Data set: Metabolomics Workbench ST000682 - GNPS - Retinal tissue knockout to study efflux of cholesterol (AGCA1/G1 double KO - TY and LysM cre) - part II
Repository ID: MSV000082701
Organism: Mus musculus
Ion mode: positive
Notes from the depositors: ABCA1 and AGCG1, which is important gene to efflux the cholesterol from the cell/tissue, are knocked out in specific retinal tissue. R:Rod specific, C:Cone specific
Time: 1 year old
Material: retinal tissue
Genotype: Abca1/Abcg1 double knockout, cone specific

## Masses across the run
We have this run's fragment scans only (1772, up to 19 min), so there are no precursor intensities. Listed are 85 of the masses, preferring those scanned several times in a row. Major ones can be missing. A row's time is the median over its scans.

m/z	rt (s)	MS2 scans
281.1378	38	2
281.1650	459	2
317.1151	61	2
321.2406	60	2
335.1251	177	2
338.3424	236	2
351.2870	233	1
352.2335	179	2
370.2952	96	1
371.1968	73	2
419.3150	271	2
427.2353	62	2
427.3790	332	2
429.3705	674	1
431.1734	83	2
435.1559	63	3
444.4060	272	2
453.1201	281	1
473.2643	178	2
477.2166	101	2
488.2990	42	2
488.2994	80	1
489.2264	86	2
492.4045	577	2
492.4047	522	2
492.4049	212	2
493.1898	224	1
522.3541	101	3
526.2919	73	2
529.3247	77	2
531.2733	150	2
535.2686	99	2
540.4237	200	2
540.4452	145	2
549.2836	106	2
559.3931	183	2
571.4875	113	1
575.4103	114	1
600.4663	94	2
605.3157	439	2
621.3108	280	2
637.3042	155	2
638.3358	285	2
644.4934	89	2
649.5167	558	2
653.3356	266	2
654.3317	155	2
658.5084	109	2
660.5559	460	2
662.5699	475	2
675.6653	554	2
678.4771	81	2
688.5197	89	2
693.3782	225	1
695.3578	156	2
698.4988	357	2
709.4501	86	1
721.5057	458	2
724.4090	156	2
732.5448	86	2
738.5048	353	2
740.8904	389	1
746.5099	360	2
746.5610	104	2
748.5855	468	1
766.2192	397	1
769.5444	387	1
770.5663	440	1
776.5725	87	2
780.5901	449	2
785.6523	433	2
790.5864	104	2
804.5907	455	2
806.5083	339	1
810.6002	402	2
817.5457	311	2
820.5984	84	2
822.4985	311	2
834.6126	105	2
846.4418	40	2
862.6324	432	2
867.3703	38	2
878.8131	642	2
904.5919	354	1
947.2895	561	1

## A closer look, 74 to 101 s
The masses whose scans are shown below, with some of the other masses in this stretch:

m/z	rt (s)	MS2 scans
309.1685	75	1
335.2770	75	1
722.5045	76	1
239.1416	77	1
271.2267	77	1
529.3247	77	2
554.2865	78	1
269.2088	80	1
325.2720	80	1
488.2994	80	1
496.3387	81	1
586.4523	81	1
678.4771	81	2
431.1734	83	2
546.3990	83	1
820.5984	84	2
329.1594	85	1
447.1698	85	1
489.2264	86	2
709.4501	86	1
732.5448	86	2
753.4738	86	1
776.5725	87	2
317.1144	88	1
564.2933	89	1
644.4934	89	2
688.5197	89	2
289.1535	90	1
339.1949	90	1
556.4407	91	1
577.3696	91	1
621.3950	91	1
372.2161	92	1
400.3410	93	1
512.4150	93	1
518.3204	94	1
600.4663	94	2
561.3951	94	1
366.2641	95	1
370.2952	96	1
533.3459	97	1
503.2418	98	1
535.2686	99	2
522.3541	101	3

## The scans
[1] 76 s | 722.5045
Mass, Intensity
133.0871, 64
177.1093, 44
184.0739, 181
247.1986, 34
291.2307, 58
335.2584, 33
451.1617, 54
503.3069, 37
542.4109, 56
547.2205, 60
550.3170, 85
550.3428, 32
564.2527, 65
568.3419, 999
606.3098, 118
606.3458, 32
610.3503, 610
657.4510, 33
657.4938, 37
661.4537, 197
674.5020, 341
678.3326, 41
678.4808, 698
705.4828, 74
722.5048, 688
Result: Ion formula C37H72NO12+; adduct and structure open. This scan alone may not settle the call.

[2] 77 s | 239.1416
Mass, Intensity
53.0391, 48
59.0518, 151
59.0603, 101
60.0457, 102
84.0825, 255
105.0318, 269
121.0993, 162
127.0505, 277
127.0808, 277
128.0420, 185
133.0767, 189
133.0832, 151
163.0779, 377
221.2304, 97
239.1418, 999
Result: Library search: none. No confident formula. By mass alone: 59.0603 C2H7N2+, 53.0391 C4H5+.

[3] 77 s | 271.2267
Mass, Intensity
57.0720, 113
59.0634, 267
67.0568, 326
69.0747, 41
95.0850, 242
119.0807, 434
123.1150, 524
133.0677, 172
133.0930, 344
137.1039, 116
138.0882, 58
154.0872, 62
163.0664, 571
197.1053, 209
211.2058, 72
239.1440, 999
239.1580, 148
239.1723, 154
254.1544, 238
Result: Tentative composition C16H31O3+. The call may need more than this one scan. Some main peaks are unassigned, so the spectrum may be mixed.

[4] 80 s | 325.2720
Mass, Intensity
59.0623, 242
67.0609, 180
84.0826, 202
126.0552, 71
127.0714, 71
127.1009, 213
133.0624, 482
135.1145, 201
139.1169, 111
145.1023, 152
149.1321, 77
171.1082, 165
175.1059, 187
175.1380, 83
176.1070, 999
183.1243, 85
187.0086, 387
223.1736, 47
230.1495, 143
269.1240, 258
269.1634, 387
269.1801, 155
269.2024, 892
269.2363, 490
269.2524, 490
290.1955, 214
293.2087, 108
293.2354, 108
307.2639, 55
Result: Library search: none. No confident formula. By mass alone: 149.1321 C11H17+.

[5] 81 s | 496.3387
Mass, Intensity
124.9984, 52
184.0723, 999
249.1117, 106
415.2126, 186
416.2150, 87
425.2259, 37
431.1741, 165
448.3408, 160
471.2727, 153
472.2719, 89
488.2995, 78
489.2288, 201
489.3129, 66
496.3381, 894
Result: Ion formula C24H51NO7P+; adduct and structure open. (p = 0.99). Class: Glycerophospholipids.
Peak formulas, by exact mass:
m/z 249.1117 C14H17O4+
m/z 496.3381 C24H51NO7P+ precursor

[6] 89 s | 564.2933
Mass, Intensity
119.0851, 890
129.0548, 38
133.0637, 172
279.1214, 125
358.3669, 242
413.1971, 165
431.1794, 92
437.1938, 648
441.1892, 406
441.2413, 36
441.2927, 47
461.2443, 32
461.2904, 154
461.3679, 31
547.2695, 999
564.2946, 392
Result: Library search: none. No confident formula. Losses from the precursor: NH3 to 547.2695. By mass alone: 119.0851 C9H11+.

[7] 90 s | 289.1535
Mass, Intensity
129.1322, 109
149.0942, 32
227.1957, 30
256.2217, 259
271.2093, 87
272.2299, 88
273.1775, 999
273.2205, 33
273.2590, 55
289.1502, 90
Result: Tentative composition C16H21N2O3+. This scan alone may not settle the call. Some main peaks are unassigned, so the spectrum may be mixed.

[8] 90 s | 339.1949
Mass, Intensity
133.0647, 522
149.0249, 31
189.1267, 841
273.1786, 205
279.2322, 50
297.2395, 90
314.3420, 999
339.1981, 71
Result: Tentative composition C22H27O3+. (p = 0.83).
Peak formulas, by exact mass:
m/z 133.0647 C9H9O+
m/z 189.1267 C13H17O+
m/z 339.1981 C22H27O3+ precursor

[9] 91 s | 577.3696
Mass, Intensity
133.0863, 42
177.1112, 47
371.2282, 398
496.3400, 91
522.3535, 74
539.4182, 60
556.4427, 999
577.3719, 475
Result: Tentative composition C28H58KO9+. Another ion of the same compound would help confirm this. Some main peaks are unassigned, so the spectrum may be mixed.

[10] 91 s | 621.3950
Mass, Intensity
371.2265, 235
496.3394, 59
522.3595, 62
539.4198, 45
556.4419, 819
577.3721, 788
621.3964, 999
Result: Tentative composition C30H62KO10+. Another ion of the same compound would help confirm this. (p = 0.60).
Peak formulas, by exact mass:
m/z 371.2265 C16H35O9+
m/z 577.3721 C28H58KO9+ loss of C2H4O
m/z 621.3964 C30H62KO10+ precursor

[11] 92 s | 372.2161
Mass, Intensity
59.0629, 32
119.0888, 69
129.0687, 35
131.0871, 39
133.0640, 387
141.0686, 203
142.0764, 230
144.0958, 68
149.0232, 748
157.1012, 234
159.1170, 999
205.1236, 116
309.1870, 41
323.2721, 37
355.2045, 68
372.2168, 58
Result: C22H30NO4+; most likely C22H26O4 as [M+NH4]+. No structure assigned. This scan alone may not settle the call. (p = 0.88).
Peak formulas, by exact mass:
m/z 133.0640 C9H9O+
m/z 149.0232 C8H5O3+
m/z 157.1012 C12H13+
m/z 159.1170 C12H15+
m/z 205.1236 C13H17O2+
m/z 372.2168 C22H30NO4+ precursor

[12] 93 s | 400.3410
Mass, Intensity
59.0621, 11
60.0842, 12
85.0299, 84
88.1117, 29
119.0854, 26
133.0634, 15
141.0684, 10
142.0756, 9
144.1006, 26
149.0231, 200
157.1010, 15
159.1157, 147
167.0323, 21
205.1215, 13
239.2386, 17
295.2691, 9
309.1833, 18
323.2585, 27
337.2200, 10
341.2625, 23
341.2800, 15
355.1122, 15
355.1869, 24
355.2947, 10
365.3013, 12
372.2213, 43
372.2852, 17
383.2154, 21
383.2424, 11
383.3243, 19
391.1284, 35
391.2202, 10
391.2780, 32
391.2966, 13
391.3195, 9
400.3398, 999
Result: Tentative composition C23H46NO4+.

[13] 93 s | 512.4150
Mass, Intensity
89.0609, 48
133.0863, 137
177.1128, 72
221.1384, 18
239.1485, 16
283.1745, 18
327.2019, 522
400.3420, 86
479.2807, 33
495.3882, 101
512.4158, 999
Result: C26H58NO8+; most likely C26H54O8 as [M+NH4]+. No structure assigned. (p = 0.96). Class: Organooxygen compounds.
Structure candidates for C26H54O8 [M+NH4]+, most likely first:
Dodecylheptaglycol, CCCCCCCCCCCCOCCOCCOCCOCCOCCOCCOCCO 0.18
CCCCCCCCCCC(C)OCCOCCOCCOCCOCCOCCOCCO (in silico) 0.07
CCCCCCCC(CCCC)OCCOCCOCCOCCOCCOCCOCCO 0.06
something else 0.69
Peak formulas, by exact mass:
m/z 133.0863 C6H13O3+
m/z 177.1128 C8H17O4+
m/z 327.2019 C14H31O8+
m/z 400.3420 C23H46NO4+
m/z 495.3882 C26H55O8+ loss of NH3
m/z 512.4158 C26H58NO8+ precursor

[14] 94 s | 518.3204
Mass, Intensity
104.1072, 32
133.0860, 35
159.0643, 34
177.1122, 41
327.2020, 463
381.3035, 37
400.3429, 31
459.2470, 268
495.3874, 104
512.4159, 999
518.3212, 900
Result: Ion formula C24H50NNaO7P+; adduct and structure open.

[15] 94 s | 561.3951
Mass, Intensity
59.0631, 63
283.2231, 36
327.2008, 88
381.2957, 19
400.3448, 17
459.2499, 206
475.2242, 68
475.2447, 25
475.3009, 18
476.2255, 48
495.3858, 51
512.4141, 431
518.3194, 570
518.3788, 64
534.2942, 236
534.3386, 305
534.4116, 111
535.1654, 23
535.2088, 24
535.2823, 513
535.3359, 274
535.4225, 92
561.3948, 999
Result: Tentative composition C28H58NaO9+. Another ion of the same compound would help confirm this. Some main peaks are unassigned, so the spectrum may be mixed.

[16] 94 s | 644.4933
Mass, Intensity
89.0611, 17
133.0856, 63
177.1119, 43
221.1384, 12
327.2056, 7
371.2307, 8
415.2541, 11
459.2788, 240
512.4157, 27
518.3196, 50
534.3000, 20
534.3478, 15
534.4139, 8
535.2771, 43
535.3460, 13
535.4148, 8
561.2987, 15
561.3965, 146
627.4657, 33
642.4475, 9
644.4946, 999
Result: C32H70NO11+; most likely C32H66O11 as [M+NH4]+. No structure assigned. (p = 0.90). Class: Organooxygen compounds. This scan alone may not settle the call.
Structure candidates for C32H66O11 [M+NH4]+, most likely first:
CCCCCCCCCCCCOCCOCCOCCOCCOCCOCCOCCOCCOCCOCCO 0.21
CCCCCCCCCCC(C)OCCOCCOCCOCCOCCOCCOCCOCCOCCOCCO (in silico) 0.04
CC(C)CC(C)CC(CC(C)C)OCCOCCOCCOCCOCCOCCOCCOCCOCCOCCO 0.03
something else 0.72
Peak formulas, by exact mass:
m/z 133.0856 C6H13O3+
m/z 177.1119 C8H17O4+
m/z 221.1384 C10H21O5+
m/z 415.2541 C18H39O10+
m/z 459.2788 C20H43O11+
m/z 627.4657 C32H67O11+ loss of NH3
m/z 644.4946 C32H70NO11+ precursor

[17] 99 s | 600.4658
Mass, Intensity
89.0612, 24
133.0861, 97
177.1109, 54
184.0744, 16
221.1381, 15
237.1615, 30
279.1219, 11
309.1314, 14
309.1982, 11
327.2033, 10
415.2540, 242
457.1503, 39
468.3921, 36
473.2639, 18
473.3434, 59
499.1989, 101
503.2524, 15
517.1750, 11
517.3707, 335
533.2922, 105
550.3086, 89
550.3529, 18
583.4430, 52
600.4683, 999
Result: Ion formula C30H66NO10+; adduct and structure open.

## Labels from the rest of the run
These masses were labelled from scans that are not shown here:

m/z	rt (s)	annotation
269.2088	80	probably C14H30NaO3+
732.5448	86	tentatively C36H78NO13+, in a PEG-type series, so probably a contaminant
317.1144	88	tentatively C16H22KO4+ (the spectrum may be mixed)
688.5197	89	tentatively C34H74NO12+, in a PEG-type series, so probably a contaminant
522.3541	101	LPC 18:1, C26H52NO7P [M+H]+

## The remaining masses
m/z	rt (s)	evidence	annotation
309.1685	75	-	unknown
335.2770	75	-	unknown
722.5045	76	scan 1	probably C37H72NO12+, in a PEG-type series, so probably a contaminant
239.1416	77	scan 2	unknown
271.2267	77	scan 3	tentatively C16H31O3+ (the spectrum may be mixed)
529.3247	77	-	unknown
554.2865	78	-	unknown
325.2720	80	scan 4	unknown
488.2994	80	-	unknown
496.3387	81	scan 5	C24H51NO7P+
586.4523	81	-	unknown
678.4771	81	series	likely a PEG-type polymer or detergent, in a series with steps of C2H4O
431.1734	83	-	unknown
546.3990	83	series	likely a PEG-type polymer or detergent, in a series with steps of C2H4O
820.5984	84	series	likely a PEG-type polymer or detergent, in a series with steps of C2H4O
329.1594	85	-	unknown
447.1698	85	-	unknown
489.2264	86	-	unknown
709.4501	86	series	likely a PEG-type polymer or detergent, in a series with steps of C2H4O
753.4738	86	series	likely a PEG-type polymer or detergent, in a series with steps of C2H4O
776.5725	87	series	likely a PEG-type polymer or detergent, in a series with steps of C2H4O
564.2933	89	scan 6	unknown
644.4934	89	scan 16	probably C32H66O11 [M+NH4]+, in a PEG-type series, so probably a contaminant
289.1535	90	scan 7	tentatively C16H21N2O3+ (the spectrum may be mixed)
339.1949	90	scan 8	tentatively C22H27O3+
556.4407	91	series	likely a PEG-type polymer or detergent, in a series with steps of C2H4O
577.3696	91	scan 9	tentatively C28H58KO9+ (the spectrum may be mixed), in a PEG-type series, so probably a contaminant
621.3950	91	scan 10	tentatively C30H62KO10+, in a PEG-type series, so probably a contaminant
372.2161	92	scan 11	probably C22H26O4 [M+NH4]+
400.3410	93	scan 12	tentatively C23H46NO4+
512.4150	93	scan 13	probably C26H54O8 [M+NH4]+, in a PEG-type series, so probably a contaminant
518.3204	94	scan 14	probably C24H50NNaO7P+
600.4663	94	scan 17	probably C30H66NO10+, in a PEG-type series, so probably a contaminant
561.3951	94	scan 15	tentatively C28H58NaO9+ (the spectrum may be mixed)
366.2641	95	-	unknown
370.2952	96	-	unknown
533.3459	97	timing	probably [M+K]+ of the molecule that gives 512.4150 (C26H54O8), in a PEG-type series, so probably a contaminant
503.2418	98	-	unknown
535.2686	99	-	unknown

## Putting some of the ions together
- At 93 s, 2 masses probably come from one molecule, C26H54O8, in a PEG-type series, so probably a contaminant: 512.4150 [M+NH4]+ and 533.3459 [M+K]+.